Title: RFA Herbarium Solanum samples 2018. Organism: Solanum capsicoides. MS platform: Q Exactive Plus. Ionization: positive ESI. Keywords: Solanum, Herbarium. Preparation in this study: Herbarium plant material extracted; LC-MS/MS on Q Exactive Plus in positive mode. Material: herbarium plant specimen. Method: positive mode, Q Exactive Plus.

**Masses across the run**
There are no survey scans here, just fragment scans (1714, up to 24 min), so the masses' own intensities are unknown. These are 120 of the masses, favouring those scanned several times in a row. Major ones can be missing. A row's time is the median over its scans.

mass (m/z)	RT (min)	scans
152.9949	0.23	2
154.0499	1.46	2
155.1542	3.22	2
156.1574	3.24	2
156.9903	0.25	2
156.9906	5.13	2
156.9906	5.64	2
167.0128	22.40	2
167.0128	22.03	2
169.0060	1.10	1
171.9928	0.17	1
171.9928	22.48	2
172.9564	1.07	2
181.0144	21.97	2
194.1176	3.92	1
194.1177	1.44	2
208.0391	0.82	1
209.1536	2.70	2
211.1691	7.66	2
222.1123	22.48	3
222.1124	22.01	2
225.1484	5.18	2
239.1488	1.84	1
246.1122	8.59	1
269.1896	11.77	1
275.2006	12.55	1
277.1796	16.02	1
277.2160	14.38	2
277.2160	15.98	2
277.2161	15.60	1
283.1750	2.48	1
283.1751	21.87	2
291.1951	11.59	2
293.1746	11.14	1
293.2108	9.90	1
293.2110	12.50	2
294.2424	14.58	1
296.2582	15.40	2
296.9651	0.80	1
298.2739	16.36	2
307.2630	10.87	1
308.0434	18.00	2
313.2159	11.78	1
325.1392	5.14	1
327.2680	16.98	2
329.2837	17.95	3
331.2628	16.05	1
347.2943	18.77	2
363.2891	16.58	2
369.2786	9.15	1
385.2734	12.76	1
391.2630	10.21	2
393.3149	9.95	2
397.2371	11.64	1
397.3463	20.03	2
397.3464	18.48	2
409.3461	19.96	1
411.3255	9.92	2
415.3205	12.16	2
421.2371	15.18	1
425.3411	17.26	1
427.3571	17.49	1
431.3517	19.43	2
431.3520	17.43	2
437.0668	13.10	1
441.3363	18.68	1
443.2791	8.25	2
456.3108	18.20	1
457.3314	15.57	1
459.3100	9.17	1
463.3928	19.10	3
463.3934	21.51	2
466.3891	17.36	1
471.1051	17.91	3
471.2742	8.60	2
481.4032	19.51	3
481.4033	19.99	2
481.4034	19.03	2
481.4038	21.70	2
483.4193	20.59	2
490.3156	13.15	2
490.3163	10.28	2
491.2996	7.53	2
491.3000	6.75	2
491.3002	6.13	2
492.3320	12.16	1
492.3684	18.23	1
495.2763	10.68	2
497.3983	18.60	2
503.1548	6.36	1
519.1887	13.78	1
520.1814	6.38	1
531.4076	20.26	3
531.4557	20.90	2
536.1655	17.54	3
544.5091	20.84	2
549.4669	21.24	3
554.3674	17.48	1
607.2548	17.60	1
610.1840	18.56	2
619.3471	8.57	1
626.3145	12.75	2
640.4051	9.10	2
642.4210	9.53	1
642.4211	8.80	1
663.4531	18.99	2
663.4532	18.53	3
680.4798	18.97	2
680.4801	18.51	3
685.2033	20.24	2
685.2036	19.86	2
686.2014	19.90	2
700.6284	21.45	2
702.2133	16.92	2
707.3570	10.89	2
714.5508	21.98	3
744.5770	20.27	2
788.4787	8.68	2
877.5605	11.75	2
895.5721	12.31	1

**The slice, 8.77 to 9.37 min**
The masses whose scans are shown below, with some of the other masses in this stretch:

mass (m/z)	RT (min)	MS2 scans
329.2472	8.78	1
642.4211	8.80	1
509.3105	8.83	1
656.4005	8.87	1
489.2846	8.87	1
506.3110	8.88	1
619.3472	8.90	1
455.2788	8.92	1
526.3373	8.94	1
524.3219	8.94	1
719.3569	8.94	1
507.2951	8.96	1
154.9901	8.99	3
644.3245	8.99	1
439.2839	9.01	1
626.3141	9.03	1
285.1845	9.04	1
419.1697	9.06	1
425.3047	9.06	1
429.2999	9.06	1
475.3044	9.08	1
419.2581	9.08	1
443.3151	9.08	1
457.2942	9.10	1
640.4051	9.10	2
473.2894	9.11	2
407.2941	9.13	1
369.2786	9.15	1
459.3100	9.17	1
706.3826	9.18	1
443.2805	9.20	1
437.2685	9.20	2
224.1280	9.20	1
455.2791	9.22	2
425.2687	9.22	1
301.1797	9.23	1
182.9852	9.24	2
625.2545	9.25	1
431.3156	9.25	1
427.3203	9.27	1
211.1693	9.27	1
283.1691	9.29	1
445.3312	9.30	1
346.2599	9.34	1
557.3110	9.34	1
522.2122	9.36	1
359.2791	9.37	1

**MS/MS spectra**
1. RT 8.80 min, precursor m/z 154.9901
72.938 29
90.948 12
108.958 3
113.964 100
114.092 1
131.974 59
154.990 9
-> Reads as inorganic or metal-containing ion.

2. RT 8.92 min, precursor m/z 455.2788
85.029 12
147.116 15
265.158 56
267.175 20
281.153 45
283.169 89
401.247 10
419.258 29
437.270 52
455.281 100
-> Ion formula C28H39O5+; adduct and structure open. Likely class: Steroids and steroid derivatives.
Peak formulas, by exact mass: 85.029 C4H5O2+; 147.116 C11H15+; 265.158 C19H21O+; 267.175 C19H23O+; 281.153 C19H21O2+; 283.169 C19H23O2+; 401.247 C28H33O2+; 419.258 C28H35O3+; 455.281 C28H39O5+ (precursor)

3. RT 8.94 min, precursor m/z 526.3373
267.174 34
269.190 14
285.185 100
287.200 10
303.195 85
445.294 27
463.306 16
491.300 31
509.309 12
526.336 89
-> Best ion formula, uncertain: C28H48NO8+.
Peak formulas, by exact mass: 267.174 C19H23O+; 269.190 C19H25O+; 285.185 C19H25O2+; 287.200 C19H27O2+; 303.195 C19H27O3+; 445.294 C27H41O5+; 463.306 C27H43O6+; 491.300 C28H43O7+; 526.336 C28H48NO8+ (precursor)

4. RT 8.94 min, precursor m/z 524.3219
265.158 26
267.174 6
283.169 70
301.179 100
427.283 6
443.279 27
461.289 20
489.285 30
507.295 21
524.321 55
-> C28H46NO8+; most likely C28H42O8 as [M+NH4]+. No structure assigned. Likely class: Steroids and steroid derivatives.
Peak formulas, by exact mass: 265.158 C19H21O+; 267.174 C19H23O+; 283.169 C19H23O2+; 301.179 C19H25O3+; 427.283 C27H39O4+; 443.279 C27H39O5+; 461.289 C27H41O6+; 489.285 C28H41O7+; 507.295 C28H43O8+; 524.321 C28H46NO8+ (precursor)

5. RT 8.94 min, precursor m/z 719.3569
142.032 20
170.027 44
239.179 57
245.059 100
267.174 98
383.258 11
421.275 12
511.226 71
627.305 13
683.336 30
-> Neutral losses: 2 H2O to 683.336. No formula scored well. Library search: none.

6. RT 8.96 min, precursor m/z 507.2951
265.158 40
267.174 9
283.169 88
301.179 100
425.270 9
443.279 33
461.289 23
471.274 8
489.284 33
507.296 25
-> Comes out with scan 4, and the two masses fit one molecule, C28H42O8, as [M+NH4]+ there and [M+H]+ here. That would make the ion C28H43O8+.
Peak formulas, by exact mass: 265.158 C19H21O+; 267.174 C19H23O+; 283.169 C19H23O2+; 301.179 C19H25O3+; 443.279 C27H39O5+; 461.289 C27H41O6+; 471.274 C28H39O6+; 489.284 C28H41O7+; 507.296 C28H43O8+ (precursor)

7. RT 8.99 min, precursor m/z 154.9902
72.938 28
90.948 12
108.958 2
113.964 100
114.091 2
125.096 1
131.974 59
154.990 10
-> Reads as inorganic or metal-containing ion.

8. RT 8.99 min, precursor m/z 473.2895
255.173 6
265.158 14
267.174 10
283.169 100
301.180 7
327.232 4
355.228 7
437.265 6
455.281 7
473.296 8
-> Ion formula C28H41O6+; adduct and structure open. Likely class: Steroids and steroid derivatives.
Peak formulas, by exact mass: 255.173 C18H23O+; 265.158 C19H21O+; 267.174 C19H23O+; 283.169 C19H23O2+; 301.180 C19H25O3+; 355.228 C23H31O3+

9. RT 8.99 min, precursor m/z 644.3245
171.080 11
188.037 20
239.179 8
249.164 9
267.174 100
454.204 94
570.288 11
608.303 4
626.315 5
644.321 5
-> Formula candidates: C35H50NO8S+, score 0.09. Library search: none.

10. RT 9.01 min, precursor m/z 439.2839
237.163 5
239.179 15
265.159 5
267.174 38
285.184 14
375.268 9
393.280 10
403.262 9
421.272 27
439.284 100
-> Ion formula C28H39O4+; adduct and structure open. Likely class: Steroids and steroid derivatives.
Peak formulas, by exact mass: 237.163 C18H21+; 239.179 C18H23+; 265.159 C19H21O+; 267.174 C19H23O+; 285.184 C19H25O2+; 375.268 C27H35O+; 403.262 C28H35O2+; 421.272 C28H37O3+; 439.284 C28H39O4+ (precursor)

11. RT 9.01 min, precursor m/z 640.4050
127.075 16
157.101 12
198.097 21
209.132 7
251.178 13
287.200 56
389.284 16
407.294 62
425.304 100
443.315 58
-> Ion formula C34H58NO10+; adduct and structure open. Much of the strong signal is not assigned to this ion.

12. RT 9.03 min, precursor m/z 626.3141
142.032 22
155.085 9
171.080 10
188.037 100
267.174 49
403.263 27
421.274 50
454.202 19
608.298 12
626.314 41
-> No formula scored well. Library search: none.

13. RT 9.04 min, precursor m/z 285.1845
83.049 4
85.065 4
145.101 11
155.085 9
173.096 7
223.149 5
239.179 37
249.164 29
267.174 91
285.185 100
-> Ion formula C19H25O2+; adduct and structure open.
Peak formulas, by exact mass: 83.049 C5H7O+; 85.065 C5H9O+; 145.101 C11H13+; 155.085 C12H11+; 173.096 C12H13O+; 239.179 C18H23+; 249.164 C19H21+; 267.174 C19H23O+; 285.185 C19H25O2+ (precursor)

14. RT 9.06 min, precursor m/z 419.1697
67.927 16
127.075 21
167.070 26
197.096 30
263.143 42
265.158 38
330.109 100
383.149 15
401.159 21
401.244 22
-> Likely syringaresinol, COc1cc(C2OCC3C(c4cc(OC)c(O)c(OC)c4)OCC23)cc(OC)c1O (C22H26O8, [M+H]+). Likely class: Furanoid lignans.
Peak formulas, by exact mass: 127.075 C7H11O2+; 167.070 C9H11O3+; 197.096 C14H13O+; 263.143 C19H19O+; 265.158 C19H21O+; 330.109 C18H18O6+•; 383.149 C22H23O6+; 401.159 C22H25O7+
Chance of each structure for C22H26O8 [M+H]+: 0.87 syringaresinol, COc1cc(C2OCC3C(c4cc(OC)c(O)c(OC)c4)OCC23)cc(OC)c1O; 0.04 COc1c(O)cc2c(c1OC)-c1c(cc3c(c1OC)OCO3)CC(C)(O)C(C)(O)C2; 0.09 not listed

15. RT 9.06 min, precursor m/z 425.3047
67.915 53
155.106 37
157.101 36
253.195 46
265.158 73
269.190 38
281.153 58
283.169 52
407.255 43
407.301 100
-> Fragments with one fitting formula: 155.106 C9H15O2+. No formula scored well. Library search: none.

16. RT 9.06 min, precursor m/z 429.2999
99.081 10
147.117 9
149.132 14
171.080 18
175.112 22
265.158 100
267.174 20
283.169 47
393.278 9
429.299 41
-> Ion formula C27H41O4+; adduct and structure open. Likely class: Steroids and steroid derivatives.
Peak formulas, by exact mass: 99.081 C6H11O+; 147.117 C11H15+; 149.132 C11H17+; 171.080 C12H11O+; 175.112 C12H15O+; 267.174 C19H23O+; 283.169 C19H23O2+; 393.278 C27H37O2+; 429.299 C27H41O4+ (precursor)

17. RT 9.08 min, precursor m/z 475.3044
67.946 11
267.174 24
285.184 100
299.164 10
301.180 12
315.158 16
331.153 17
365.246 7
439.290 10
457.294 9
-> Best ion formula, uncertain: C28H43O6+. Likely class: Steroids and steroid derivatives.
Peak formulas, by exact mass: 267.174 C19H23O+; 285.184 C19H25O2+; 299.164 C19H23O3+; 301.180 C19H25O3+; 315.158 C19H23O4+; 365.246 C25H33O2+; 457.294 C28H41O5+

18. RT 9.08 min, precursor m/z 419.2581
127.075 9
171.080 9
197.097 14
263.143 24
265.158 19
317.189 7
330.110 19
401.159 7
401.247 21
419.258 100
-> Best ion formula, uncertain: C28H35O3+.
Peak formulas, by exact mass: 127.075 C7H11O2+; 171.080 C12H11O+; 197.097 C14H13O+; 263.143 C19H19O+; 265.158 C19H21O+; 317.189 C23H25O+; 401.247 C28H33O2+; 419.258 C28H35O3+ (precursor)

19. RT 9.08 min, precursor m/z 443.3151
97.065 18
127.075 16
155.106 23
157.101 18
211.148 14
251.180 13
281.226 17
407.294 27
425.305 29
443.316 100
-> Ion formula C28H43O4+; adduct and structure open. Likely class: Steroids and steroid derivatives.
Peak formulas, by exact mass: 97.065 C6H9O+; 127.075 C7H11O2+; 155.106 C9H15O2+; 157.101 C12H13+; 211.148 C16H19+; 251.180 C19H23+; 281.226 C21H29+; 407.294 C28H39O2+; 425.305 C28H41O3+; 443.316 C28H43O4+ (precursor)

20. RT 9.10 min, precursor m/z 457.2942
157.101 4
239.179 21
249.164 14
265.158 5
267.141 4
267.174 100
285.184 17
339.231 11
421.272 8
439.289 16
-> Ion formula C28H41O5+; adduct and structure open. Likely class: Steroids and steroid derivatives.
Peak formulas, by exact mass: 157.101 C12H13+; 239.179 C18H23+; 249.164 C19H21+; 265.158 C19H21O+; 267.174 C19H23O+; 285.184 C19H25O2+; 339.231 C23H31O2+

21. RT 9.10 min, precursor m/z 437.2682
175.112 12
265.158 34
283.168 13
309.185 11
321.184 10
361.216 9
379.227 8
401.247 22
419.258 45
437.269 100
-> Ion formula C28H37O4+; adduct and structure open.
Peak formulas, by exact mass: 175.112 C12H15O+; 265.158 C19H21O+; 283.168 C19H23O2+; 309.185 C21H25O2+; 321.184 C22H25O2+; 361.216 C25H29O2+; 379.227 C25H31O3+; 401.247 C28H33O2+; 419.258 C28H35O3+; 437.269 C28H37O4+ (precursor)

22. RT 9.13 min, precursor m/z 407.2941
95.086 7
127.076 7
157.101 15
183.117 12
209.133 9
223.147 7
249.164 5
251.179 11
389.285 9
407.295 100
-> Ion formula C28H39O2+; adduct and structure open.
Peak formulas, by exact mass: 95.086 C7H11+; 127.076 C7H11O2+; 157.101 C12H13+; 183.117 C14H15+; 209.133 C16H17+; 223.147 C17H19+; 249.164 C19H21+; 251.179 C19H23+; 389.285 C28H37O+; 407.295 C28H39O2+ (precursor)

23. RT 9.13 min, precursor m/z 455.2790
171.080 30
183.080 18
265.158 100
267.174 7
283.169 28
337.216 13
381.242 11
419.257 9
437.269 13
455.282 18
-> Ion formula C28H39O5+; adduct and structure open. Likely class: Steroids and steroid derivatives.
Peak formulas, by exact mass: 171.080 C12H11O+; 183.080 C13H11O+; 265.158 C19H21O+; 267.174 C19H23O+; 283.169 C19H23O2+; 337.216 C23H29O2+; 381.242 C25H33O3+; 419.257 C28H35O3+; 437.269 C28H37O4+; 455.282 C28H39O5+ (precursor)

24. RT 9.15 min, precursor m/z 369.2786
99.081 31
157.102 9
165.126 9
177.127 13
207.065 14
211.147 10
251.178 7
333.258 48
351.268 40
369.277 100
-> Ion formula C25H37O2+; adduct and structure open.
Peak formulas, by exact mass: 99.081 C6H11O+; 157.102 C12H13+; 165.126 C11H17O+; 177.127 C12H17O+; 211.147 C16H19+; 333.258 C25H33+; 351.268 C25H35O+; 369.277 C25H37O2+ (precursor)

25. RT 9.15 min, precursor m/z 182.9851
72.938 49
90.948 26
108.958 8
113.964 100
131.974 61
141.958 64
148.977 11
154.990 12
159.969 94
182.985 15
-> Reads as inorganic or metal-containing ion.

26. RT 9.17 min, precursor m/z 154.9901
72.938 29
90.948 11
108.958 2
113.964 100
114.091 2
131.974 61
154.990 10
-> Reads as inorganic or metal-containing ion.

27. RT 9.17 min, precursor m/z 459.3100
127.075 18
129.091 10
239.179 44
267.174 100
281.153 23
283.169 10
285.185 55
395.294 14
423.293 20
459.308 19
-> Ion formula C28H43O5+; adduct and structure open. Likely class: Steroids and steroid derivatives.
Peak formulas, by exact mass: 127.075 C7H11O2+; 129.091 C7H13O2+; 239.179 C18H23+; 267.174 C19H23O+; 283.169 C19H23O2+; 285.185 C19H25O2+; 395.294 C27H39O2+; 459.308 C28H43O5+ (precursor)

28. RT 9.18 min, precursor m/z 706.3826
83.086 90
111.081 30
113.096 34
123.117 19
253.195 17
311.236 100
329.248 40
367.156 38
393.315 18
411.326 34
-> Best ion formula, uncertain: C34H60NO12S+.
Peak formulas, by exact mass: 83.086 C6H11+; 111.081 C7H11O+; 113.096 C7H13O+; 123.117 C9H15+; 253.195 C19H25+; 311.236 C22H31O+; 329.248 C22H33O2+; 411.326 C28H43O2+

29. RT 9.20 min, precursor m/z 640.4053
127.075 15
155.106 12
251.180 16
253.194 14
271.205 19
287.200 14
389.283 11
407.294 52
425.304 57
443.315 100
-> C34H58NO10+; most likely C34H54O10 as [M+NH4]+. No structure assigned. Likely class: Steroids and steroid derivatives.
Peak formulas, by exact mass: 127.075 C7H11O2+; 155.106 C9H15O2+; 251.180 C19H23+; 253.194 C19H25+; 271.205 C19H27O+; 287.200 C19H27O2+; 443.315 C28H43O4+
Chance of each structure for C34H54O10 [M+NH4]+: 0.10 CC(C1CC2(C)OC2(C)C(OC2OC(CO)C(O)C(O)C2O)O1)C1CCC2C3CC=C4CC(O)CC(O)C4(C)C3CCC12C; 0.90 not listed

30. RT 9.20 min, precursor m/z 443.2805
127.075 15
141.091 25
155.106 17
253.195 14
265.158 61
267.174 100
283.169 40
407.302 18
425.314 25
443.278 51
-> Fragments with one fitting formula: 155.106 C9H15O2+, 141.091 C8H13O2+, 127.075 C7H11O2+. No formula scored well. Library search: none.

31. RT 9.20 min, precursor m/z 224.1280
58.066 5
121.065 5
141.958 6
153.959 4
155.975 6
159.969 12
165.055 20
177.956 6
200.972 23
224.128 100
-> Best ion formula, uncertain: C12H18NO3+.

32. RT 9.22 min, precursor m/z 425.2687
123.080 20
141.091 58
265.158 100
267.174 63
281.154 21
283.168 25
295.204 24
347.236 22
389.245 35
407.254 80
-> Fragments with one fitting formula: 141.091 C8H13O2+, 123.080 C8H11O+. No formula scored well. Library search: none.

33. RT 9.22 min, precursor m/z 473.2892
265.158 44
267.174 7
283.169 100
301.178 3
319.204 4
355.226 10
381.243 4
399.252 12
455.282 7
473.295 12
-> Ion formula C28H41O6+; adduct and structure open. Likely class: Steroids and steroid derivatives.
Peak formulas, by exact mass: 265.158 C19H21O+; 267.174 C19H23O+; 283.169 C19H23O2+; 381.243 C25H33O3+; 399.252 C25H35O4+; 473.295 C28H41O6+ (precursor)

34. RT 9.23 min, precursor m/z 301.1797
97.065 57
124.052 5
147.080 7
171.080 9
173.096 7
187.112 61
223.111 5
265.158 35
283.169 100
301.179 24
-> C19H25O3+; most likely C19H24O3 as [M+H]+. No structure assigned.
Peak formulas, by exact mass: 97.065 C6H9O+; 147.080 C10H11O+; 171.080 C12H11O+; 173.096 C12H13O+; 187.112 C13H15O+; 223.111 C16H15O+; 265.158 C19H21O+; 283.169 C19H23O2+; 301.179 C19H25O3+ (precursor)
Chance of each structure for C19H24O3 [M+H]+: 0.16 CC12C=CC(=O)C=C1CCC1C2C(O)CC2(C)C(=O)CCC12; 0.04 17beta-Hydroxy-3-methoxyestra-1,3,5(10)-trien-16-one, COc1ccc2c(c1)CCC1C2CCC2(C)C(O)C(=O)CC12; 0.03 COc1ccc2c(c1)CCC1C2CCC2(C)OC(=O)CCC12; 0.77 not listed

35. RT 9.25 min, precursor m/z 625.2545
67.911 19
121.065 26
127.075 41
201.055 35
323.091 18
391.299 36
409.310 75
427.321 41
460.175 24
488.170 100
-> C36H37N2O8+; most likely C36H36N2O8 as [M+H]+. No structure assigned.
Peak formulas, by exact mass: 121.065 C8H9O+; 127.075 C7H11O2+; 201.055 C12H9O3+; 323.091 C19H15O5+; 460.175 C27H26NO6+; 488.170 C28H26NO7+
Chance of each structure for C36H36N2O8 [M+H]+: 0.04 COc1cc(C=C(Oc2ccc(C=CC(=O)NCCc3ccc(O)cc3)cc2OC)C(=O)NCCc2ccc(O)cc2)ccc1O; 0.04 Grossamide or its isomer, COc1cc(C2Oc3c(OC)cc(C=CC(=O)NCCc4ccc(O)cc4)cc3C2C(=O)NCCc2ccc(O)cc2)ccc1O; 0.04 Cannabisin D, COc1cc(C2c3cc(O)c(OC)cc3C=C(C(=O)NCCc3ccc(O)cc3)C2C(=O)NCCc2ccc(O)cc2)ccc1O; 0.88 not listed

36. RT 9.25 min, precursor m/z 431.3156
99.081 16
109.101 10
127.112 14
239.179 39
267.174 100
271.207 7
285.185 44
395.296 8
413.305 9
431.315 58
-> Ion formula C27H43O4+; adduct and structure open.
Peak formulas, by exact mass: 99.081 C6H11O+; 109.101 C8H13+; 127.112 C8H15O+; 239.179 C18H23+; 285.185 C19H25O2+; 413.305 C27H41O3+; 431.315 C27H43O4+ (precursor)

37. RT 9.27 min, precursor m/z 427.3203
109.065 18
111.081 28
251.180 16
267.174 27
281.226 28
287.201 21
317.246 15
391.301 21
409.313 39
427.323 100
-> Best ion formula, uncertain: C28H43O3+. Likely class: Steroids and steroid derivatives.
Peak formulas, by exact mass: 109.065 C7H9O+; 111.081 C7H11O+; 251.180 C19H23+; 267.174 C19H23O+; 281.226 C21H29+; 287.201 C19H27O2+; 427.323 C28H43O3+ (precursor)

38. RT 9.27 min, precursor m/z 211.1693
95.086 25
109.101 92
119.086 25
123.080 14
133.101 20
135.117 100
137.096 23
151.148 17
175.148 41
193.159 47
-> Ion formula C13H23O2+; adduct and structure open.
Peak formulas, by exact mass: 95.086 C7H11+; 109.101 C8H13+; 123.080 C8H11O+; 133.101 C10H13+; 135.117 C10H15+; 137.096 C9H13O+; 151.148 C11H19+; 175.148 C13H19+; 193.159 C13H21O+

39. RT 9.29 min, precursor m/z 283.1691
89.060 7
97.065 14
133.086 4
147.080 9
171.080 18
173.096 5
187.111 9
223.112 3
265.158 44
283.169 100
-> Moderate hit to Androsta-1, 4, 6-triene-3, 17-dione, CC12C=CC(=O)C=C1C=CC1C2CCC2(C)C(=O)CCC12; C19H22O2 as [M+H]+. The formula is firmer than the structure. Class: Lipids and lipid-like molecules > Steroids and steroid derivatives.
Peak formulas, by exact mass: 97.065 C6H9O+; 147.080 C10H11O+; 171.080 C12H11O+; 173.096 C12H13O+; 187.111 C13H15O+; 223.112 C16H15O+; 265.158 C19H21O+; 283.169 C19H23O2+ (precursor)

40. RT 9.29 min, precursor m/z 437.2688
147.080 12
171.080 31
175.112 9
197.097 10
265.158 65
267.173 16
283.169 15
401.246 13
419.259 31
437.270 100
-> Ion formula C28H37O4+; adduct and structure open.
Peak formulas, by exact mass: 147.080 C10H11O+; 171.080 C12H11O+; 175.112 C12H15O+; 197.097 C14H13O+; 265.158 C19H21O+; 283.169 C19H23O2+; 419.259 C28H35O3+; 437.270 C28H37O4+ (precursor)

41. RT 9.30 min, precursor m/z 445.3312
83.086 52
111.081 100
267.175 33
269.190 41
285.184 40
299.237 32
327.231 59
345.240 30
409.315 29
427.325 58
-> Ion formula C28H45O4+; adduct and structure open. Likely class: Steroids and steroid derivatives.
Peak formulas, by exact mass: 83.086 C6H11+; 111.081 C7H11O+; 269.190 C19H25O+; 285.184 C19H25O2+; 299.237 C21H31O+

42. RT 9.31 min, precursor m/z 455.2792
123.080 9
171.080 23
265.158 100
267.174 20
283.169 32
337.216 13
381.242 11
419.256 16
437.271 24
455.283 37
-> Ion formula C28H39O5+; adduct and structure open. Likely class: Steroids and steroid derivatives.
Peak formulas, by exact mass: 123.080 C8H11O+; 171.080 C12H11O+; 265.158 C19H21O+; 267.174 C19H23O+; 283.169 C19H23O2+; 337.216 C23H29O2+; 381.242 C25H33O3+; 455.283 C28H39O5+ (precursor)

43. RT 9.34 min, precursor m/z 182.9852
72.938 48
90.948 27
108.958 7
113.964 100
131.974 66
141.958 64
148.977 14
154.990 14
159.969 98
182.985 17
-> Reads as inorganic or metal-containing ion.

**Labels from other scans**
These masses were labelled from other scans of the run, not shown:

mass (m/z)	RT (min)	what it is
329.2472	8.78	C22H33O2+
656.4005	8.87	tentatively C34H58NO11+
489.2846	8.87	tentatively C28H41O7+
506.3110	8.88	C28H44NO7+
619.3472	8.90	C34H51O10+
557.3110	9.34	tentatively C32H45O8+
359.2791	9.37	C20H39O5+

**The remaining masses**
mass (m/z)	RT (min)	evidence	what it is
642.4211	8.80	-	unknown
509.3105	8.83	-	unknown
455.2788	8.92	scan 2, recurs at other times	C28H39O5+ (perhaps background, or a peak's tail)
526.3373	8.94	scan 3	tentatively C28H48NO8+
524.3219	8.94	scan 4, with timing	probably [M+NH4]+ of the molecule that gives 507.2951 (C28H42O8)
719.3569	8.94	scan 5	unknown
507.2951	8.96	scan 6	probably C28H42O8 [M+H]+
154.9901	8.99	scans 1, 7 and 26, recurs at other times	probably an inorganic or metal-containing ion (perhaps background, or a peak's tail)
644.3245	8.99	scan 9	unknown
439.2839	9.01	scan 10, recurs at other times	C28H39O4+ (perhaps background, or a peak's tail)
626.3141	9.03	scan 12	unknown
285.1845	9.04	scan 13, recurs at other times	C19H25O2+ (perhaps background, or a peak's tail)
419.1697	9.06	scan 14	likely syringaresinol, C22H26O8 [M+H]+
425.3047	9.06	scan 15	unknown
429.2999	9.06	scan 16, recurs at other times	C27H41O4+ (perhaps background, or a peak's tail)
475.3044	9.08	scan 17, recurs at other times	tentatively C28H43O6+ (perhaps background, or a peak's tail)
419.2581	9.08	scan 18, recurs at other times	tentatively C28H35O3+ (perhaps background, or a peak's tail)
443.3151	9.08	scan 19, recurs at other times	C28H43O4+ (perhaps background, or a peak's tail)
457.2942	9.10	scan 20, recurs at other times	C28H41O5+ (perhaps background, or a peak's tail)
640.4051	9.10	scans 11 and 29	probably C34H54O10 [M+NH4]+
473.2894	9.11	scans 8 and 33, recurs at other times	C28H41O6+ (perhaps background, or a peak's tail)
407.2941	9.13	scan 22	C28H39O2+
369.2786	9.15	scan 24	C25H37O2+
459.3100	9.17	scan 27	C28H43O5+
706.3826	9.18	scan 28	tentatively C34H60NO12S+
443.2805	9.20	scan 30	unknown
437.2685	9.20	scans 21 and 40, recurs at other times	C28H37O4+ (perhaps background, or a peak's tail)
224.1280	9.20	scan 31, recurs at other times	tentatively C12H18NO3+ (perhaps background, or a peak's tail)
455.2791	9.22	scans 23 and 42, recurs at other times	C28H39O5+ (perhaps background, or a peak's tail)
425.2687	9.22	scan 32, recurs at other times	unknown (perhaps background, or a peak's tail)
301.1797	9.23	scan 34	probably C19H24O3 [M+H]+
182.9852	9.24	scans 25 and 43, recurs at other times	probably an inorganic or metal-containing ion (perhaps background, or a peak's tail)
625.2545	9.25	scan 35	probably C36H36N2O8 [M+H]+
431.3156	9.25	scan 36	C27H43O4+
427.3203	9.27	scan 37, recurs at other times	tentatively C28H43O3+ (perhaps background, or a peak's tail)
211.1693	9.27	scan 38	C13H23O2+
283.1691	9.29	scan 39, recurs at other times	tentatively Androsta-1, 4, 6-triene-3, 17-dione or an isomer, C19H22O2 [M+H]+ (perhaps background, or a peak's tail)
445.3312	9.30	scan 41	C28H45O4+
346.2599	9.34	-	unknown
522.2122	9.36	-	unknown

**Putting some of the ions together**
- At 8.96 min, 2 masses probably come from one molecule, C28H42O8: 507.2951 [M+H]+ and 524.3219 [M+NH4]+.